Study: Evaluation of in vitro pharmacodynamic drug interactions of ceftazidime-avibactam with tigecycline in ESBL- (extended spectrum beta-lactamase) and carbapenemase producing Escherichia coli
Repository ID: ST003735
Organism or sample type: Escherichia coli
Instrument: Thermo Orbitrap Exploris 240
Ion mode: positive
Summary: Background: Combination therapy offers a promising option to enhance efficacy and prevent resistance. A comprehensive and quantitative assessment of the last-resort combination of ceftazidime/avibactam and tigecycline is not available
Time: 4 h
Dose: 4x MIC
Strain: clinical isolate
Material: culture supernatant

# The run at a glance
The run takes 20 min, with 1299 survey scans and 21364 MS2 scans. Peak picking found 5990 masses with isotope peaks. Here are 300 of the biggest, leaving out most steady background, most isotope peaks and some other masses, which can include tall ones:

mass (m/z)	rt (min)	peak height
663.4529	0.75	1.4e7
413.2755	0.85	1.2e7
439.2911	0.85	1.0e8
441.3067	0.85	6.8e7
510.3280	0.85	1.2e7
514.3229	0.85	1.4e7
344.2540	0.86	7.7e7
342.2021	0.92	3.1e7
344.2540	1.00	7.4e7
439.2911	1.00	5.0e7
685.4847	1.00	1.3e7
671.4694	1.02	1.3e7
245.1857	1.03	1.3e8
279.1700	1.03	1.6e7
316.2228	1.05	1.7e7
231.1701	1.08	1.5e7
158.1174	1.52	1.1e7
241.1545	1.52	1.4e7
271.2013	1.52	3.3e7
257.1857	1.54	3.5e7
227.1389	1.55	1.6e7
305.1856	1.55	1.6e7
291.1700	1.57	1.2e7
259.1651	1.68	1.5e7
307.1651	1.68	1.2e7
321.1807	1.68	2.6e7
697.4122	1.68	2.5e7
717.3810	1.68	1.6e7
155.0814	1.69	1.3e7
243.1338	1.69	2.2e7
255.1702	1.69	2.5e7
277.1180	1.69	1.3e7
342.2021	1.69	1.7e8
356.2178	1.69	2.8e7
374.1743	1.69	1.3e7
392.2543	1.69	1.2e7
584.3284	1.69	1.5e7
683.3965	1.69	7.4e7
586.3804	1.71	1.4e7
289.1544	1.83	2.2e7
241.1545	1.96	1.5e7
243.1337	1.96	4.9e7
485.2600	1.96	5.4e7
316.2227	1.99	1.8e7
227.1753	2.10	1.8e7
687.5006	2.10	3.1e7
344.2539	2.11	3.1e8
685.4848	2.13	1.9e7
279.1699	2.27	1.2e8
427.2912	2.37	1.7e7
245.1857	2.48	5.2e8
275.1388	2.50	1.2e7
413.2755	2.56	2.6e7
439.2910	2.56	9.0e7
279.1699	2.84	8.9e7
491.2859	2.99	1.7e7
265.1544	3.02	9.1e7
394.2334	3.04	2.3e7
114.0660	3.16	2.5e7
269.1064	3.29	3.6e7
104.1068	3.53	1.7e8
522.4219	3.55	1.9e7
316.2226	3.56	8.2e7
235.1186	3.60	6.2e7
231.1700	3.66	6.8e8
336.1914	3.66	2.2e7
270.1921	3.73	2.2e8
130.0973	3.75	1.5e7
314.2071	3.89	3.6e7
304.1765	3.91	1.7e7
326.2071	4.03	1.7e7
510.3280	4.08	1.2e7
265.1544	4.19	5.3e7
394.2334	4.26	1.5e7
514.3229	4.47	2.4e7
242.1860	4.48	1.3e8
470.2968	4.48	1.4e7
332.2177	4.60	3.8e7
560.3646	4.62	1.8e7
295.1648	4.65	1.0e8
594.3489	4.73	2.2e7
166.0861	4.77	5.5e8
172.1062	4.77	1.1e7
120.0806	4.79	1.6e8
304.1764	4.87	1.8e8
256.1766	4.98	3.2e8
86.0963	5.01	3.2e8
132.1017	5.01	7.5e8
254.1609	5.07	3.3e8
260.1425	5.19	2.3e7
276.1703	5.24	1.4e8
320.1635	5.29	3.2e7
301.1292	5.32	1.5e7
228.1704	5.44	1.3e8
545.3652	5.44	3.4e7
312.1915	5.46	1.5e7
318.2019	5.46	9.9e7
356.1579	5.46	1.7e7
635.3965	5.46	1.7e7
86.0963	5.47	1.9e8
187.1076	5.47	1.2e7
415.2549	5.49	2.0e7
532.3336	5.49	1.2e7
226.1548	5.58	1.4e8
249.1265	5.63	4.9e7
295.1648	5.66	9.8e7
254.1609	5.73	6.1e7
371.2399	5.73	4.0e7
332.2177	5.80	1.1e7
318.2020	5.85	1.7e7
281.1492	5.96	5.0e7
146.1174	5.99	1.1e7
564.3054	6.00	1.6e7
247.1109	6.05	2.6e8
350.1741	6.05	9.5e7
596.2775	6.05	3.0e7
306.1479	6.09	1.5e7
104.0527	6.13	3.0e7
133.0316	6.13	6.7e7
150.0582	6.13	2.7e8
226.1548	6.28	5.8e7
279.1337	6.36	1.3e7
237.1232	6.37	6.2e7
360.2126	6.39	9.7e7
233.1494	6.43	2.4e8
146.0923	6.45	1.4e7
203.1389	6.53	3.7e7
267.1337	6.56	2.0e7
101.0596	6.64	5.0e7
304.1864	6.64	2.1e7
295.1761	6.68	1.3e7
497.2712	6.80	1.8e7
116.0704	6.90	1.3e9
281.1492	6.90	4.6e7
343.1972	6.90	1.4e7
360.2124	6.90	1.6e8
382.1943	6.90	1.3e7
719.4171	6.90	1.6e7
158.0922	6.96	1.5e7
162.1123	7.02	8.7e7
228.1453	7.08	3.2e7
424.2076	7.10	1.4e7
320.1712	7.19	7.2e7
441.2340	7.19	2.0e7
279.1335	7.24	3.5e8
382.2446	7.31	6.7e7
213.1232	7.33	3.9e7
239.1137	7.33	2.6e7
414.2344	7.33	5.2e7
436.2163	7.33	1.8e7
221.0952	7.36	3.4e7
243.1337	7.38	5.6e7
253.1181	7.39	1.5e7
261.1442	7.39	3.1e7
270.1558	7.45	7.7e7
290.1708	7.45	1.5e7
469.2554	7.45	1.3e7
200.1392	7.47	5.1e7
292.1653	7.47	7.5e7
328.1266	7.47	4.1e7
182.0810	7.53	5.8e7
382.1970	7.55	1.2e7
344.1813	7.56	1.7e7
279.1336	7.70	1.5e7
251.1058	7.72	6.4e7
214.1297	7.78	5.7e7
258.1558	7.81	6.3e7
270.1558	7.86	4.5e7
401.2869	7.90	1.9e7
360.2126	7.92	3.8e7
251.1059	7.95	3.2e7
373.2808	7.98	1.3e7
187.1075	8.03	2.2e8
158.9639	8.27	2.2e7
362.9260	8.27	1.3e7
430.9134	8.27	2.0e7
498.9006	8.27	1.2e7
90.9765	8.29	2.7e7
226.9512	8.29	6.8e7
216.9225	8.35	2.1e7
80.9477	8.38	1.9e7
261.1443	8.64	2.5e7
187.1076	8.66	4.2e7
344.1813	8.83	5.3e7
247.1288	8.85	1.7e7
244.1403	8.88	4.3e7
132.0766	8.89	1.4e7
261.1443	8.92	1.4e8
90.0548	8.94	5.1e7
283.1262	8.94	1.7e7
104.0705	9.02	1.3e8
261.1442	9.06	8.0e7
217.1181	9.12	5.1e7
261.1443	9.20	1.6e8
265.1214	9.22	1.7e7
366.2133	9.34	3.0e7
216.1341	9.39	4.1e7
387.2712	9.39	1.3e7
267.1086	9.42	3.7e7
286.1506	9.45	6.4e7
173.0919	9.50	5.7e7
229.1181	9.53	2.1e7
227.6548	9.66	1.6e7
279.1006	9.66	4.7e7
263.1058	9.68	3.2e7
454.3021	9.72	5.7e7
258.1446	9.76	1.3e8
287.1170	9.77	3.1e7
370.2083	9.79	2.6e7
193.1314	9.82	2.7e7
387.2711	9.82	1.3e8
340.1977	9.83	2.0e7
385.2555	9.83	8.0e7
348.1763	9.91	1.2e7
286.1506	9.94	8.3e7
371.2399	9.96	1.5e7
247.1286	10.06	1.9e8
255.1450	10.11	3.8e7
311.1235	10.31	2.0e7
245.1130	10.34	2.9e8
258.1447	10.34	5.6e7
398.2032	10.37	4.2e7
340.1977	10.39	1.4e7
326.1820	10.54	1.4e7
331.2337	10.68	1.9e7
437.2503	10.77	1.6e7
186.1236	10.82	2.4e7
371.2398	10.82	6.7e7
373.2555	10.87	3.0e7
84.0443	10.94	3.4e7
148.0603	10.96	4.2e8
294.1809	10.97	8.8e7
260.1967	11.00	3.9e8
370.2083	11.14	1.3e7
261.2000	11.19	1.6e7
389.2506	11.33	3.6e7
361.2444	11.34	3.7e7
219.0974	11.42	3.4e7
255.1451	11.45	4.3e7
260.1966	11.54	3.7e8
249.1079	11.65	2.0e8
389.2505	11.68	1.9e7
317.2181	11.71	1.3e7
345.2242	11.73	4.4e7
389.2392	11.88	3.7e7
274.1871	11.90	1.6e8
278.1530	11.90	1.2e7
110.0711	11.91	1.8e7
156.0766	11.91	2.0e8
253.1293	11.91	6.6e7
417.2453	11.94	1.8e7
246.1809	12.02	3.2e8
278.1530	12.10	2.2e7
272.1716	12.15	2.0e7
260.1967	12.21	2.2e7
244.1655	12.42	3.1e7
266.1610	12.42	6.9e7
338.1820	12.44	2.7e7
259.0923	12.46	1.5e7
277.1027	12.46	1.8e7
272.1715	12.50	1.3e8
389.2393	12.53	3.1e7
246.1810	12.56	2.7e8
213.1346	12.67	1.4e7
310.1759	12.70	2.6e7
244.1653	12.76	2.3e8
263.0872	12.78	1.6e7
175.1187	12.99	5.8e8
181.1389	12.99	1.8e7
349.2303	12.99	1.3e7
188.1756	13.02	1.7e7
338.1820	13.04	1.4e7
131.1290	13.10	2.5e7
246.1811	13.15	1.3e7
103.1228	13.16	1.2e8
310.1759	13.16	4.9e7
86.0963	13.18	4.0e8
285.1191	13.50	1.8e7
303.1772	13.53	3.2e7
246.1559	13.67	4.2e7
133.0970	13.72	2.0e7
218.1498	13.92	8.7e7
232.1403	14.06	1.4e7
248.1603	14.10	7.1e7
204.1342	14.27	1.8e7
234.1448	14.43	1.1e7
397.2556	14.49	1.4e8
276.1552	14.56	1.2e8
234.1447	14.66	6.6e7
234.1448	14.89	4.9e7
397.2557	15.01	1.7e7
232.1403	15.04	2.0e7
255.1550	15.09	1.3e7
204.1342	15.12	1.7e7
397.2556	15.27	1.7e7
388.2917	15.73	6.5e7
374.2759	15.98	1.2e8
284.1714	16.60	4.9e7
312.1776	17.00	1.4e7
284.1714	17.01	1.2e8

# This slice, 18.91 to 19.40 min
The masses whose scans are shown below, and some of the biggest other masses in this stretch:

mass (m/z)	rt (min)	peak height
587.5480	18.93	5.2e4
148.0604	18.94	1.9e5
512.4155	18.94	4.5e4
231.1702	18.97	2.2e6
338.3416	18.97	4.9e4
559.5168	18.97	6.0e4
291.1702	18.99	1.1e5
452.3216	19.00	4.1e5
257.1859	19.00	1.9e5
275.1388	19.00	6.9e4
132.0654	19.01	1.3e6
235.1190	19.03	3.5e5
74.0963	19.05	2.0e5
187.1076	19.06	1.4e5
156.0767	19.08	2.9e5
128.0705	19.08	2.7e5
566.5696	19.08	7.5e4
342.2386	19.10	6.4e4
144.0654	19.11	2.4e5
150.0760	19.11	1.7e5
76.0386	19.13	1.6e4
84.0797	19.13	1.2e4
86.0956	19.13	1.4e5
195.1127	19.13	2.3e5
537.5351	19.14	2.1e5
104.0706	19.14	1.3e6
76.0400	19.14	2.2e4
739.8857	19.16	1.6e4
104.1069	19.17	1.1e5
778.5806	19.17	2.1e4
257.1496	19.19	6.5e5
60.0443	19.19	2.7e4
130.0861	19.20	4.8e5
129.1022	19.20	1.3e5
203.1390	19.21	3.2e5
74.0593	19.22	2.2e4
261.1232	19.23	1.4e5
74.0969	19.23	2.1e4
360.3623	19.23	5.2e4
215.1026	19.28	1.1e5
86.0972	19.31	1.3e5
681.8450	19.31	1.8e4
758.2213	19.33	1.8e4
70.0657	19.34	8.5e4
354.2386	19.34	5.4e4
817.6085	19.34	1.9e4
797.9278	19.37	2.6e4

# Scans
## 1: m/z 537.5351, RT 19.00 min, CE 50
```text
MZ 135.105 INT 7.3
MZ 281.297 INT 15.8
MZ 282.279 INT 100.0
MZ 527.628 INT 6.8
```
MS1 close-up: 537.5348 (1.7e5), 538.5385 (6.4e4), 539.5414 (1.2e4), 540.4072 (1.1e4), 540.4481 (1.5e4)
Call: [M+H]+ of C34H68N2O2; a weak lead is N-[2-(hexadecanoylamino)ethyl]hexadecanamide, CCCCCCCCCCCCCCCC(=O)NCCNC(=O)CCCCCCCCCCCCCCC or something close to it. (p = 0.51). Likely class: Fatty Acyls.
Annotated peaks:
- 282.279 C18H36NO+

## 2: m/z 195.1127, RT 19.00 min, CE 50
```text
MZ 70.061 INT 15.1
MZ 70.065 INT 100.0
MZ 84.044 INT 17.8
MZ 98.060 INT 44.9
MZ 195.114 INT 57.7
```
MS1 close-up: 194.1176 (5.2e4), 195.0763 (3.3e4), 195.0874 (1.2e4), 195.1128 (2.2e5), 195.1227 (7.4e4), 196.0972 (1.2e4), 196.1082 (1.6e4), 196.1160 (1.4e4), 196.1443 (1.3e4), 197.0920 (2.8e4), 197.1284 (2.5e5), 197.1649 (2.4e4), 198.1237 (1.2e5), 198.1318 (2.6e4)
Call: Ion C10H15N2O2+, likely [M+H]+ of C10H14N2O2; structure open. (p = 0.79).
Annotated peaks:
- 70.065 C4H8N+ (loss of C6H7NO2)
- 84.044 C4H6NO+ (loss of C6H9NO)
- 98.060 C5H8NO+ (loss of C5H7NO)
- 195.114 C10H15N2O2+ (precursor)

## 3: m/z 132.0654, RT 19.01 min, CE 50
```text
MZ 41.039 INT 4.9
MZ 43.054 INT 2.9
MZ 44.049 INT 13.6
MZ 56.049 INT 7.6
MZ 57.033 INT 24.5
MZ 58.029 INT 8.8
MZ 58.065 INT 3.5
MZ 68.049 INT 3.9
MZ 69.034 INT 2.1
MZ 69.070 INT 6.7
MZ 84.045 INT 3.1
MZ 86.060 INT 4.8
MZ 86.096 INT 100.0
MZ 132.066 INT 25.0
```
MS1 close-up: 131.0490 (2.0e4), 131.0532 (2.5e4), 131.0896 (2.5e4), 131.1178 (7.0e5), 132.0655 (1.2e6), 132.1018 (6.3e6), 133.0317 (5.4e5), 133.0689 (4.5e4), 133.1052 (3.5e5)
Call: The ion is C5H10NO3+. Much of the strong signal is not assigned to this ion. The spectrum may be mixed.

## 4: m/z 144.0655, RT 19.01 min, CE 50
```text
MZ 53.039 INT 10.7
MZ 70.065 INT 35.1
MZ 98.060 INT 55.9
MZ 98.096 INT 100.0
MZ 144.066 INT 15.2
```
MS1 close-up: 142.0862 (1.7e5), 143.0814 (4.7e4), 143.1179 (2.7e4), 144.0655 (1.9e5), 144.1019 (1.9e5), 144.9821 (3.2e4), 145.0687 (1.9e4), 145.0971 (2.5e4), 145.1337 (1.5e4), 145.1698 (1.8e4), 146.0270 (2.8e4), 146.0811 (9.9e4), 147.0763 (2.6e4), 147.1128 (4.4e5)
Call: Ion C6H10NO3+, likely [M+H]+ of C6H9NO3; structure open. (p = 0.73).
Chance of each structure for C6H9NO3 [M+H]+:
- 7-oxa-3-azabicyclo[4.1.0]heptane-2-carboxylic acid, O=C(O)C1NCCC2OC21: 15%
- O=C1CCCC(C(=O)O)N1: 7%
- 5-methyl-4-oxopyrrolidine-2-carboxylic acid, CC1NC(C(=O)O)CC1=O: 5%
- other: 73%
Annotated peaks:
- 53.039 C4H5+ (loss of C2H5NO3)
- 70.065 C4H8N+ (loss of C2H2O3)
- 98.060 C5H8NO+ (loss of CH2O2)
- 144.066 C6H10NO3+ (precursor)

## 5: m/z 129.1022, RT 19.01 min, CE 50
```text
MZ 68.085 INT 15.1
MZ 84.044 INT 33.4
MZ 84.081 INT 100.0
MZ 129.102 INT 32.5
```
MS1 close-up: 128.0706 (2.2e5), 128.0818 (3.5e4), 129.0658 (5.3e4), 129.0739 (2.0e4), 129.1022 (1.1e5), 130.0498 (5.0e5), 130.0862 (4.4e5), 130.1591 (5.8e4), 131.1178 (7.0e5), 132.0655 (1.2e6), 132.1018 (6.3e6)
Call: Ion C6H13N2O+, likely [M+H]+ of C6H12N2O; structure open. (p = 0.86). Likely class: Carboxylic acids and derivatives.
Chance of each structure for C6H12N2O [M+H]+:
- NC1CCCCNC1=O: 18%
- other: 82%
Annotated peaks:
- 84.044 C4H6NO+ (loss of C2H7N)
- 84.081 C5H10N+ (loss of CH3NO)
- 129.102 C6H13N2O+ (precursor)

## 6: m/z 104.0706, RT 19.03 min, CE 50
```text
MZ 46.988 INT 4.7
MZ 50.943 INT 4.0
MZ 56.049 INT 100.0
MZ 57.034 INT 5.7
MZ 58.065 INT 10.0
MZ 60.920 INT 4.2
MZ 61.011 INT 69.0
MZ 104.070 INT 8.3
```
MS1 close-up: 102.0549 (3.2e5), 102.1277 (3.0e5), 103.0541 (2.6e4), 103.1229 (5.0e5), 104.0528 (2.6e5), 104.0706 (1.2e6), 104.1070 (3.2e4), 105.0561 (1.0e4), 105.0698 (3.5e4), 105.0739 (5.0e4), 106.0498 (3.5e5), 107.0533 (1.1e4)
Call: Ion C4H10NO2+, likely [M+H]+ of C4H9NO2; structure open. (p = 0.85).
Chance of each structure for C4H9NO2 [M+H]+:
- (3-aminooxetan-3-yl)methanol, NC1(CO)COC1: 11%
- other: 89%
Annotated peaks:
- 56.049 C3H6N+ (loss of CH4O2)
- 57.034 C3H5O+ (loss of CH5NO)
- 58.065 C3H8N+ (loss of CH2O2)
- 104.070 C4H10NO2+ (precursor)

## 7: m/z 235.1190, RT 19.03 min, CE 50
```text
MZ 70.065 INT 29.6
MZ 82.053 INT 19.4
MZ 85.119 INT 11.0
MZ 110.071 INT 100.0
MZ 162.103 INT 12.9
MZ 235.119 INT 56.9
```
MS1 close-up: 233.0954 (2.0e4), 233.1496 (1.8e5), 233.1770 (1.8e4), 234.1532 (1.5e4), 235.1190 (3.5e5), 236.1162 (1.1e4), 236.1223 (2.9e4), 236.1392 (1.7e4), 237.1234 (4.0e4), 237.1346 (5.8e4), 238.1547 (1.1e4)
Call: [M+H]+ of C11H14N4O2, probably Cyclo(his-pro), O=C1C(Cc2cnc[nH]2)N=C(O)C2CCCN12. (p = 0.85).
Chance of each structure for C11H14N4O2 [M+H]+:
- Cyclo(his-pro), O=C1C(Cc2cnc[nH]2)N=C(O)C2CCCN12: 85%
- other: 15%
Annotated peaks:
- 70.065 C4H8N+ pyrrolinium (proline/pyrrolidine immonium)
- 110.071 C5H8N3+ histidine immonium
- 162.103 C9H12N3+ (loss of C2H3NO2)
- 235.119 C11H15N4O2+ (precursor)

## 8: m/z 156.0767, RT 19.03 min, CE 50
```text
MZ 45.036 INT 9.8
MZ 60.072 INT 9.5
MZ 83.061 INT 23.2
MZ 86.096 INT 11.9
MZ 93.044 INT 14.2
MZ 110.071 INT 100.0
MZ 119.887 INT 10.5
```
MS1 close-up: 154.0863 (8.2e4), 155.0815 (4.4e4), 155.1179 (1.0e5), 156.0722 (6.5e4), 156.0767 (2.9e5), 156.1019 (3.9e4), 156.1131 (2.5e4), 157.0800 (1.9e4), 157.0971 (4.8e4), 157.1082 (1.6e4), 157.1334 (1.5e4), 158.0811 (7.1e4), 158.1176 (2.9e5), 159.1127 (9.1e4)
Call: Tentatively histidine, NC(Cc1c[nH]cn1)C(=O)O (C6H9N3O2, [M+H]+). (p = 0.70).
Chance of each structure for C6H9N3O2 [M+H]+:
- histidine, NC(Cc1c[nH]cn1)C(=O)O: 70%
- [2-amino-2-(1H-imidazol-5-yl)ethyl] formate, NC(COC=O)c1cnc[nH]1: 5%
- other: 25%
Annotated peaks:
- 83.061 C4H7N2+ (loss of C2H3NO2)
- 93.044 C5H5N2+ (loss of CH5NO2)
- 110.071 C5H8N3+ (loss of CH2O2)

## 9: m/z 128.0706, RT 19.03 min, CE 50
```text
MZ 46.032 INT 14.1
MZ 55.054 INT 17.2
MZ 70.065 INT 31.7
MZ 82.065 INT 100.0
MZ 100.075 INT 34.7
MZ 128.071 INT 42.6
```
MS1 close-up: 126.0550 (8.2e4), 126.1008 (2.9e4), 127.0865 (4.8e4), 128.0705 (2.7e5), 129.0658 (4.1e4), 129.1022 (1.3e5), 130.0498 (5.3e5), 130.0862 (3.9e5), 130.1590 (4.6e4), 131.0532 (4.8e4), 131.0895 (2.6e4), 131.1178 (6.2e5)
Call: Ion C6H10NO2+, likely [M+H]+ of C6H9NO2; structure open. (p = 0.84).
Annotated peaks:
- 55.054 C4H7+ (loss of C2H3NO2)
- 70.065 C4H8N+ (loss of C2H2O2)
- 82.065 C5H8N+ (loss of CH2O2)
- 100.075 C5H10NO+ (loss of CO)
- 128.071 C6H10NO2+ (precursor)

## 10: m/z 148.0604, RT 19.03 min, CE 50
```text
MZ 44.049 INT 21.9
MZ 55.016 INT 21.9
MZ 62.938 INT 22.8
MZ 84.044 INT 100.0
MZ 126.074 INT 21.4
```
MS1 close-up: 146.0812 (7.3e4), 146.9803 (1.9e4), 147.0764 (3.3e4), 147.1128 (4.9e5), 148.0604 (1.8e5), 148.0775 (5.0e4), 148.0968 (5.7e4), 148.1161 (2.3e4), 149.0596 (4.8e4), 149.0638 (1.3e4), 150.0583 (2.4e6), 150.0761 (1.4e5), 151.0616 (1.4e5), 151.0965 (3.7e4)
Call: Ion C5H10NO4+, likely [M+H]+ of C5H9NO4; structure open. (p = 0.81).
Chance of each structure for C5H9NO4 [M+H]+:
- glutamic acid, NC(CCC(=O)O)C(=O)O: 43%
- 4-Hydroxyglutamate semialdehyde, NC(CC(O)C=O)C(=O)O: 8%
- other: 49%
Annotated peaks:
- 44.049 C2H6N+ (loss of C3H4O4)
- 84.044 C4H6NO+ (loss of CH2O2 + H2O)

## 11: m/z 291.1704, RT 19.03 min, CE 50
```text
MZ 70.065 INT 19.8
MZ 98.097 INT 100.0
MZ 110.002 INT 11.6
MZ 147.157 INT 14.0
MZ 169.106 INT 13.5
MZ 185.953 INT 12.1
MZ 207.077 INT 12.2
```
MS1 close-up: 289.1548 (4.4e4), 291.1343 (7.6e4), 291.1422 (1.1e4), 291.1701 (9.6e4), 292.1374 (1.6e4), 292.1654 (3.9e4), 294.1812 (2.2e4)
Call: Tentatively ethyl piperidinoacetylaminobenzoate, CCOC(=O)c1ccc(NC(=O)CN2CCCCC2)cc1 (C16H22N2O3, [M+H]+). (p = 0.57).
Chance of each structure for C16H22N2O3 [M+H]+:
- ethyl piperidinoacetylaminobenzoate, CCOC(=O)c1ccc(NC(=O)CN2CCCCC2)cc1: 57%
- other: 43%
Annotated peaks:
- 70.065 C4H8N+
- 98.097 C6H12N+ (loss of C10H11NO3)
- 207.077 C10H11N2O3+ (loss of C6H12)

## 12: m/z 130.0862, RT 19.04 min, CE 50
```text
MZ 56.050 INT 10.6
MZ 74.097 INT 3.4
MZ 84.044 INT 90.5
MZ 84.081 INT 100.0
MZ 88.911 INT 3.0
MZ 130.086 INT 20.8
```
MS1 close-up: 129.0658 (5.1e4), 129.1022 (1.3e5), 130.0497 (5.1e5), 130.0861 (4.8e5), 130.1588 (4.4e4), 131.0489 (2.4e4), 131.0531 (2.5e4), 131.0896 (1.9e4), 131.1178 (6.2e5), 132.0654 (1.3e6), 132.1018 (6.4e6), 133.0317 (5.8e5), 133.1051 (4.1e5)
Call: Tentatively Pipecolic acid, O=C(O)C1CCCCN1 (C6H11NO2, [M+H]+). (p = 0.70) The spectrum may be mixed.
Chance of each structure for C6H11NO2 [M+H]+:
- Pipecolic acid, O=C(O)C1CCCCN1: 70%
- other: 30%
Annotated peaks:
- 56.050 C3H6N+ (loss of C3H6O2)
- 84.044 C4H6NO+ (loss of C2H6O)
- 84.081 C5H10N+ (loss of CH2O2)
- 130.086 C6H12NO2+ (precursor)

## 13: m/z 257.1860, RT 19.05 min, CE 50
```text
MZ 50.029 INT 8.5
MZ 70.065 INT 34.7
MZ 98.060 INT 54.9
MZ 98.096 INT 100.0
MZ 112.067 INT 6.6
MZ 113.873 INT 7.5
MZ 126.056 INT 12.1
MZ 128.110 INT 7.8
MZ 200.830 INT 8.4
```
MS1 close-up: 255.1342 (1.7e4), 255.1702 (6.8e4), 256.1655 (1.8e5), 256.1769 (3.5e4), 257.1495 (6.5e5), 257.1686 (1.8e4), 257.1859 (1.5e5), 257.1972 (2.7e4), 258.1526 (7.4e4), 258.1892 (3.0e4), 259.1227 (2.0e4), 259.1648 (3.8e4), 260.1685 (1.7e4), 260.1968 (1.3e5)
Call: Tentative composition C13H25N2O3+. (p = 0.83) The spectrum may be mixed.
Annotated peaks:
- 70.065 C4H8N+ (loss of C9H17NO3)
- 98.060 C5H8NO+ (loss of C8H17NO2)
- 98.096 C6H12N+ (loss of C7H13NO3)

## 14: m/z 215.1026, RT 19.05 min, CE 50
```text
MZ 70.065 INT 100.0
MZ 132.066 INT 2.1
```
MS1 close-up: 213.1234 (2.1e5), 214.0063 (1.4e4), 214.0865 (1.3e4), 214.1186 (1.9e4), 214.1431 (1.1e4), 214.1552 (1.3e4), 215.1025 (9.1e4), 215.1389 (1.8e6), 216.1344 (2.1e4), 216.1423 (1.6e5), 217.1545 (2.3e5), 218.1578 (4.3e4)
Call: Ion C9H15N2O4+, likely [M+H]+ of C9H14N2O4; structure open. (p = 0.88) The spectrum may be mixed.
Annotated peaks:
- 70.065 C4H8N+ (loss of C5H7NO4)

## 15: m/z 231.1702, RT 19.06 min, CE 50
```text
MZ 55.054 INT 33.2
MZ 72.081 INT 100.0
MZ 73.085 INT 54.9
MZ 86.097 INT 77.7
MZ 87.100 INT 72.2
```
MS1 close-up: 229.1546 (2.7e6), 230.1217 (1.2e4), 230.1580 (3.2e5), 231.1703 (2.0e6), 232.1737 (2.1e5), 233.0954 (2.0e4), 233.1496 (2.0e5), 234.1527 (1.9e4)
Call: Ion C11H23N2O3+, likely [M+H]+ of C11H22N2O3; structure open. (p = 1.00). Likely class: Carboxylic acids and derivatives.
Chance of each structure for C11H22N2O3 [M+H]+:
- Valylleucine, CC(C)CC(NC(=O)C(N)C(C)C)C(=O)O: 13%
- ValylIsoleucine, CCC(C)C(NC(=O)C(N)C(C)C)C(=O)O: 9%
- other: 78%
Annotated peaks:
- 55.054 C4H7+ (loss of C7H16N2O3)
- 72.081 C4H10N+ (loss of C7H13NO3)
- 86.097 C5H12N+ (loss of C6H11NO3)

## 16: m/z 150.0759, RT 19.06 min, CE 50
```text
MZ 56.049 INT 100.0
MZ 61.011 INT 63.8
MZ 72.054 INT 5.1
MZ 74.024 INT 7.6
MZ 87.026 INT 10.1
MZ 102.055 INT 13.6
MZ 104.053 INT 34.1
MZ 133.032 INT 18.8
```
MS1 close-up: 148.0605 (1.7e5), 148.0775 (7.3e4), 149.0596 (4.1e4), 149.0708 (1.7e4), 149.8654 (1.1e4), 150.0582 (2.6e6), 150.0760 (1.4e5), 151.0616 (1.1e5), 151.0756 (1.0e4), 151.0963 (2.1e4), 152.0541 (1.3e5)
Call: Ion C5H12NO4+, likely [M+H]+ of C5H11NO4; structure open. Much of the strong signal is not assigned to this ion. The spectrum may be mixed.

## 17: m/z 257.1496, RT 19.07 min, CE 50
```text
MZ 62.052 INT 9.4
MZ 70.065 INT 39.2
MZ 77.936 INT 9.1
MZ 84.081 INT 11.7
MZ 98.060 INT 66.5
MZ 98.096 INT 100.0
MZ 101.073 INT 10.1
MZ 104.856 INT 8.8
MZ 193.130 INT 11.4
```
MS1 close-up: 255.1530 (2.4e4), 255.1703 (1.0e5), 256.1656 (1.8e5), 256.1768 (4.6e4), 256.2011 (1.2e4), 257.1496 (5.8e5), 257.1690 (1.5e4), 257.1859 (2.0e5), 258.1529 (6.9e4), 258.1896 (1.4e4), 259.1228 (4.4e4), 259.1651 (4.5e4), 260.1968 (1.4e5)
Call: Ion C12H21N2O4+, likely [M+H]+ of C12H20N2O4; structure open. (p = 0.74).
Chance of each structure for C12H20N2O4 [M+H]+:
- CCC(C)C(NC(=O)CN1CCCC1=O)C(=O)O: 10%
- CC(C)CC(NC(=O)C1CCCN1C=O)C(=O)O (in silico): 6%
- CCC(C)C(NC(=O)C1CCCN1C=O)C(=O)O (in silico): 5%
- CC(C)CC(NC(=O)CN1CCCC1=O)C(=O)O: 3%
- other: 76%
Annotated peaks:
- 70.065 C4H8N+ (loss of C8H13NO4)
- 84.081 C5H10N+ (loss of C7H11NO4)
- 98.060 C5H8NO+ (loss of C7H13NO3)
- 98.096 C6H12N+ (loss of C6H9NO4)

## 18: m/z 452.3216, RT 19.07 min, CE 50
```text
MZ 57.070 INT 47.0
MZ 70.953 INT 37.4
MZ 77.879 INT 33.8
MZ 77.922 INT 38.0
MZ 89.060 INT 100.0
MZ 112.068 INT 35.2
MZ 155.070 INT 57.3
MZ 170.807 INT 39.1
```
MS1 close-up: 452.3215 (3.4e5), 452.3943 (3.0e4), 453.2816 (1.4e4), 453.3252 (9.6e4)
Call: [M+NH4]+ of C22H42O8; a weak lead is Bis[2-(2-butoxyethoxy)ethyl] hexandioate, CCCCOCCOCCOC(=O)CCCCC(=O)OCCOCCOCCCC or something close to it. A better scan would help confirm this. (p = 0.60).
Annotated peaks:
- 57.070 C4H9+
- 89.060 C4H9O2+
- 155.070 C8H11O3+

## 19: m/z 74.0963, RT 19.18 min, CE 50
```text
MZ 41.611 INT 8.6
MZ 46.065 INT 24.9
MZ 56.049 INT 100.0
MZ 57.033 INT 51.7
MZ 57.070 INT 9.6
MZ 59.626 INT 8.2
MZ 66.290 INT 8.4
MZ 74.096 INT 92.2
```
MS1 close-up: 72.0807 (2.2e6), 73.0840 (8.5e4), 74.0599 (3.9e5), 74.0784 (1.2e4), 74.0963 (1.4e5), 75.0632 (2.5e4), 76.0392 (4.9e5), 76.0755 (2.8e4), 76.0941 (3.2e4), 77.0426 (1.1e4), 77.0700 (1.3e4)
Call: Ion C4H12N+, likely [M+H]+ of C4H11N; structure open. The spectrum may be mixed.

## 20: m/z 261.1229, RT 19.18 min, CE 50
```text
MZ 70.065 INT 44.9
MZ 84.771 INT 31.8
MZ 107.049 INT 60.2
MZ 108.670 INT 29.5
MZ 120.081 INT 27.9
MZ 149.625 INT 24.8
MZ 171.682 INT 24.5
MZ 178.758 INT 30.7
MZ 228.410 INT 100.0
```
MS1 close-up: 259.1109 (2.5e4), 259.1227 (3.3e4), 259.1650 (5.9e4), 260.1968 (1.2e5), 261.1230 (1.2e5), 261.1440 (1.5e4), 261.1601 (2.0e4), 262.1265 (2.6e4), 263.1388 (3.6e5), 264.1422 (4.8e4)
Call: The ion is C14H17N2O3+. Much of the strong signal is not assigned to this ion.

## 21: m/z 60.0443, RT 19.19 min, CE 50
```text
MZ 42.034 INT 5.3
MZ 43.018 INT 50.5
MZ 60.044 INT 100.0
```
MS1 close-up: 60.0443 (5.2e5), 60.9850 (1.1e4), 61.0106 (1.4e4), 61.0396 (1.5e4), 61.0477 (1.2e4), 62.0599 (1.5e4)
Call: Ion C2H6NO+, likely [M+H]+ of C2H5NO; structure open. (p = 0.99).
Chance of each structure for C2H5NO [M+H]+:
- Acetamide, CC(N)=O: 22%
- other: 78%
Annotated peaks:
- 42.034 C2H4N+ (loss of H2O)
- 43.018 C2H3O+ (loss of NH3)
- 60.044 C2H6NO+ (precursor)

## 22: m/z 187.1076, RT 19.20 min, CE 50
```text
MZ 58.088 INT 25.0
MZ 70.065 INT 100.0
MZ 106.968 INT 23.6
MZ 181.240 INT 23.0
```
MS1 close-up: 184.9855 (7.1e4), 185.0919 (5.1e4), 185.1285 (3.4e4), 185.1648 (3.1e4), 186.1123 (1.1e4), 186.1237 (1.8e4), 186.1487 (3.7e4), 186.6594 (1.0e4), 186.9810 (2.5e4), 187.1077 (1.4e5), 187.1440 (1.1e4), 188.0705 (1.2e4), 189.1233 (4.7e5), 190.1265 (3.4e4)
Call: Ion C8H15N2O3+, likely [M+H]+ of C8H14N2O3; structure open. (p = 0.83).
Chance of each structure for C8H14N2O3 [M+H]+:
- Alanyl-proline, CC(N)C(=O)N1CCCC1C(=O)O: 35%
- Methyl prolylglycinate, COC(=O)CNC(=O)C1CCCN1: 4%
- other: 61%
Annotated peaks:
- 70.065 C4H8N+ (loss of C4H7NO3)

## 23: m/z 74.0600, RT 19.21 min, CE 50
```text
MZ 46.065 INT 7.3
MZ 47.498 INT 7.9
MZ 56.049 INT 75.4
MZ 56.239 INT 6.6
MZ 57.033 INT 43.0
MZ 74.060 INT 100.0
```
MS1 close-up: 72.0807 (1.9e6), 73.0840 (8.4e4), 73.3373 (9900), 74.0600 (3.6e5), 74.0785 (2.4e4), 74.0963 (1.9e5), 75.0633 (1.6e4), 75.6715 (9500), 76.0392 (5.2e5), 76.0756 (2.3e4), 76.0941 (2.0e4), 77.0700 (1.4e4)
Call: Ion C3H8NO+, likely [M+H]+ of C3H7NO; structure open. (p = 0.89).
Chance of each structure for C3H7NO [M+H]+:
- Aminoacetone, CC(=O)CN: 39%
- Propanamide, CCC(N)=O: 9%
- 2-aminoprop-2-en-1-ol, C=C(N)CO: 3%
- other: 49%
Annotated peaks:
- 46.065 C2H8N+ (loss of CO)
- 56.049 C3H6N+ (loss of H2O)
- 57.033 C3H5O+ (loss of NH3)
- 74.060 C3H8NO+ (precursor)

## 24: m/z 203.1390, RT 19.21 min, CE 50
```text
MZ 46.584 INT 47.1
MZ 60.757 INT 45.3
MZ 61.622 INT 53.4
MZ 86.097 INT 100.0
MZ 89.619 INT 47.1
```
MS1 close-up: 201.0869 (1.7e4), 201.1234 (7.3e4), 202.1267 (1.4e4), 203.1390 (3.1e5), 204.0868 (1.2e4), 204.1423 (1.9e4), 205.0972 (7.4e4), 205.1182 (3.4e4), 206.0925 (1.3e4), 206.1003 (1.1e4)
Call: The ion is C9H19N2O3+. A better scan would help confirm this. Much of the strong signal is not assigned to this ion.

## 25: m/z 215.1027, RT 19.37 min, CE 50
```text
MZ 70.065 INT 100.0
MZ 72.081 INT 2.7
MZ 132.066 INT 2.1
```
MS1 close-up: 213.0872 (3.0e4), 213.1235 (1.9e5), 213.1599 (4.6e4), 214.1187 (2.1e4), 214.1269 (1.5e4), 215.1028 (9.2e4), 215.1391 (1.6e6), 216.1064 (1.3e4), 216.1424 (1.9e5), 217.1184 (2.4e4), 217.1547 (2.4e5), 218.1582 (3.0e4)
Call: Ion C9H15N2O4+, likely [M+H]+ of C9H14N2O4; structure open. (p = 0.88) Likely class: Carboxylic acids and derivatives. The spectrum may be mixed.
Annotated peaks:
- 70.065 C4H8N+ (loss of C5H7NO4)

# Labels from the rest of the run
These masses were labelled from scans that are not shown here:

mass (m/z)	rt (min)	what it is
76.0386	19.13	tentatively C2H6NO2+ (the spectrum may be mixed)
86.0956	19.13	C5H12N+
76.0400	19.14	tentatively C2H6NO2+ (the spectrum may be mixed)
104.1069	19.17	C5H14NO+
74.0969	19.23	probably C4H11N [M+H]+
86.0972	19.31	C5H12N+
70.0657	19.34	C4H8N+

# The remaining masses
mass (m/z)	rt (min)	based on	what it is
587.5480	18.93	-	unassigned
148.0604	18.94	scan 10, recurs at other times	probably C5H9NO4 [M+H]+ (perhaps background, or a peak's tail)
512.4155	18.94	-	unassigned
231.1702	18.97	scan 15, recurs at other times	probably C11H22N2O3 [M+H]+ (perhaps background, or a peak's tail)
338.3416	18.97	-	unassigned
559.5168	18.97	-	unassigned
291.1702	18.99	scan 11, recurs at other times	tentatively ethyl piperidinoacetylaminobenzoate, C16H22N2O3 [M+H]+ (perhaps background, or a peak's tail)
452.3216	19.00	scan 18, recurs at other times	tentatively Bis[2-(2-butoxyethoxy)ethyl] hexandioate or an isomer, C22H42O8 [M+NH4]+, usually a lab contaminant (perhaps background, or a peak's tail)
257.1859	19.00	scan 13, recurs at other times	tentatively C13H25N2O3+ (the spectrum may be mixed) (perhaps background, or a peak's tail)
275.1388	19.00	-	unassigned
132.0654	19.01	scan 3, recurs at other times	probably C5H10NO3+ (the spectrum may be mixed) (perhaps background, or a peak's tail)
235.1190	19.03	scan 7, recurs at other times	likely Cyclo(his-pro), C11H14N4O2 [M+H]+ (perhaps background, or a peak's tail)
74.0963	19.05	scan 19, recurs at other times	probably C4H11N [M+H]+ (the spectrum may be mixed) (perhaps background, or a peak's tail)
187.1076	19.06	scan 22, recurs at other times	probably C8H14N2O3 [M+H]+ (perhaps background, or a peak's tail)
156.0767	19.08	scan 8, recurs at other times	tentatively histidine, C6H9N3O2 [M+H]+ (perhaps background, or a peak's tail)
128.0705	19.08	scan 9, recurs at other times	probably C6H9NO2 [M+H]+ (perhaps background, or a peak's tail)
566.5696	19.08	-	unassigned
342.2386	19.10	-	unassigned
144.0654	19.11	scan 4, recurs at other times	probably C6H9NO3 [M+H]+ (perhaps background, or a peak's tail)
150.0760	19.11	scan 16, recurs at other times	probably C5H11NO4 [M+H]+ (the spectrum may be mixed) (perhaps background, or a peak's tail)
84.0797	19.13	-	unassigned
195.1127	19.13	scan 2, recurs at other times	probably C10H14N2O2 [M+H]+ (perhaps background, or a peak's tail)
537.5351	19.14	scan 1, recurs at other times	tentatively N-[2-(hexadecanoylamino)ethyl]hexadecanamide or an isomer, C34H68N2O2 [M+H]+, usually a lab contaminant (perhaps background, or a peak's tail)
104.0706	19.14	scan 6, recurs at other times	probably C4H9NO2 [M+H]+ (perhaps background, or a peak's tail)
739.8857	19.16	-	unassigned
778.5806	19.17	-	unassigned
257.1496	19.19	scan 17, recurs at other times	probably C12H20N2O4 [M+H]+ (perhaps background, or a peak's tail)
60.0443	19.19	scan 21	probably C2H5NO [M+H]+
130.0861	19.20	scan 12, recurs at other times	tentatively Pipecolic acid, C6H11NO2 [M+H]+ (the spectrum may be mixed) (perhaps background, or a peak's tail)
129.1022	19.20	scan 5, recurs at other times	probably C6H12N2O [M+H]+ (perhaps background, or a peak's tail)
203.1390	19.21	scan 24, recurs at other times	probably C9H19N2O3+ (the spectrum may be mixed) (perhaps background, or a peak's tail)
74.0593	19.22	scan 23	probably C3H7NO [M+H]+
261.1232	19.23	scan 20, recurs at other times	probably C14H17N2O3+ (the spectrum may be mixed) (perhaps background, or a peak's tail)
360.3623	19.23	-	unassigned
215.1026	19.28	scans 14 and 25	probably C9H14N2O4 [M+H]+ (the spectrum may be mixed)
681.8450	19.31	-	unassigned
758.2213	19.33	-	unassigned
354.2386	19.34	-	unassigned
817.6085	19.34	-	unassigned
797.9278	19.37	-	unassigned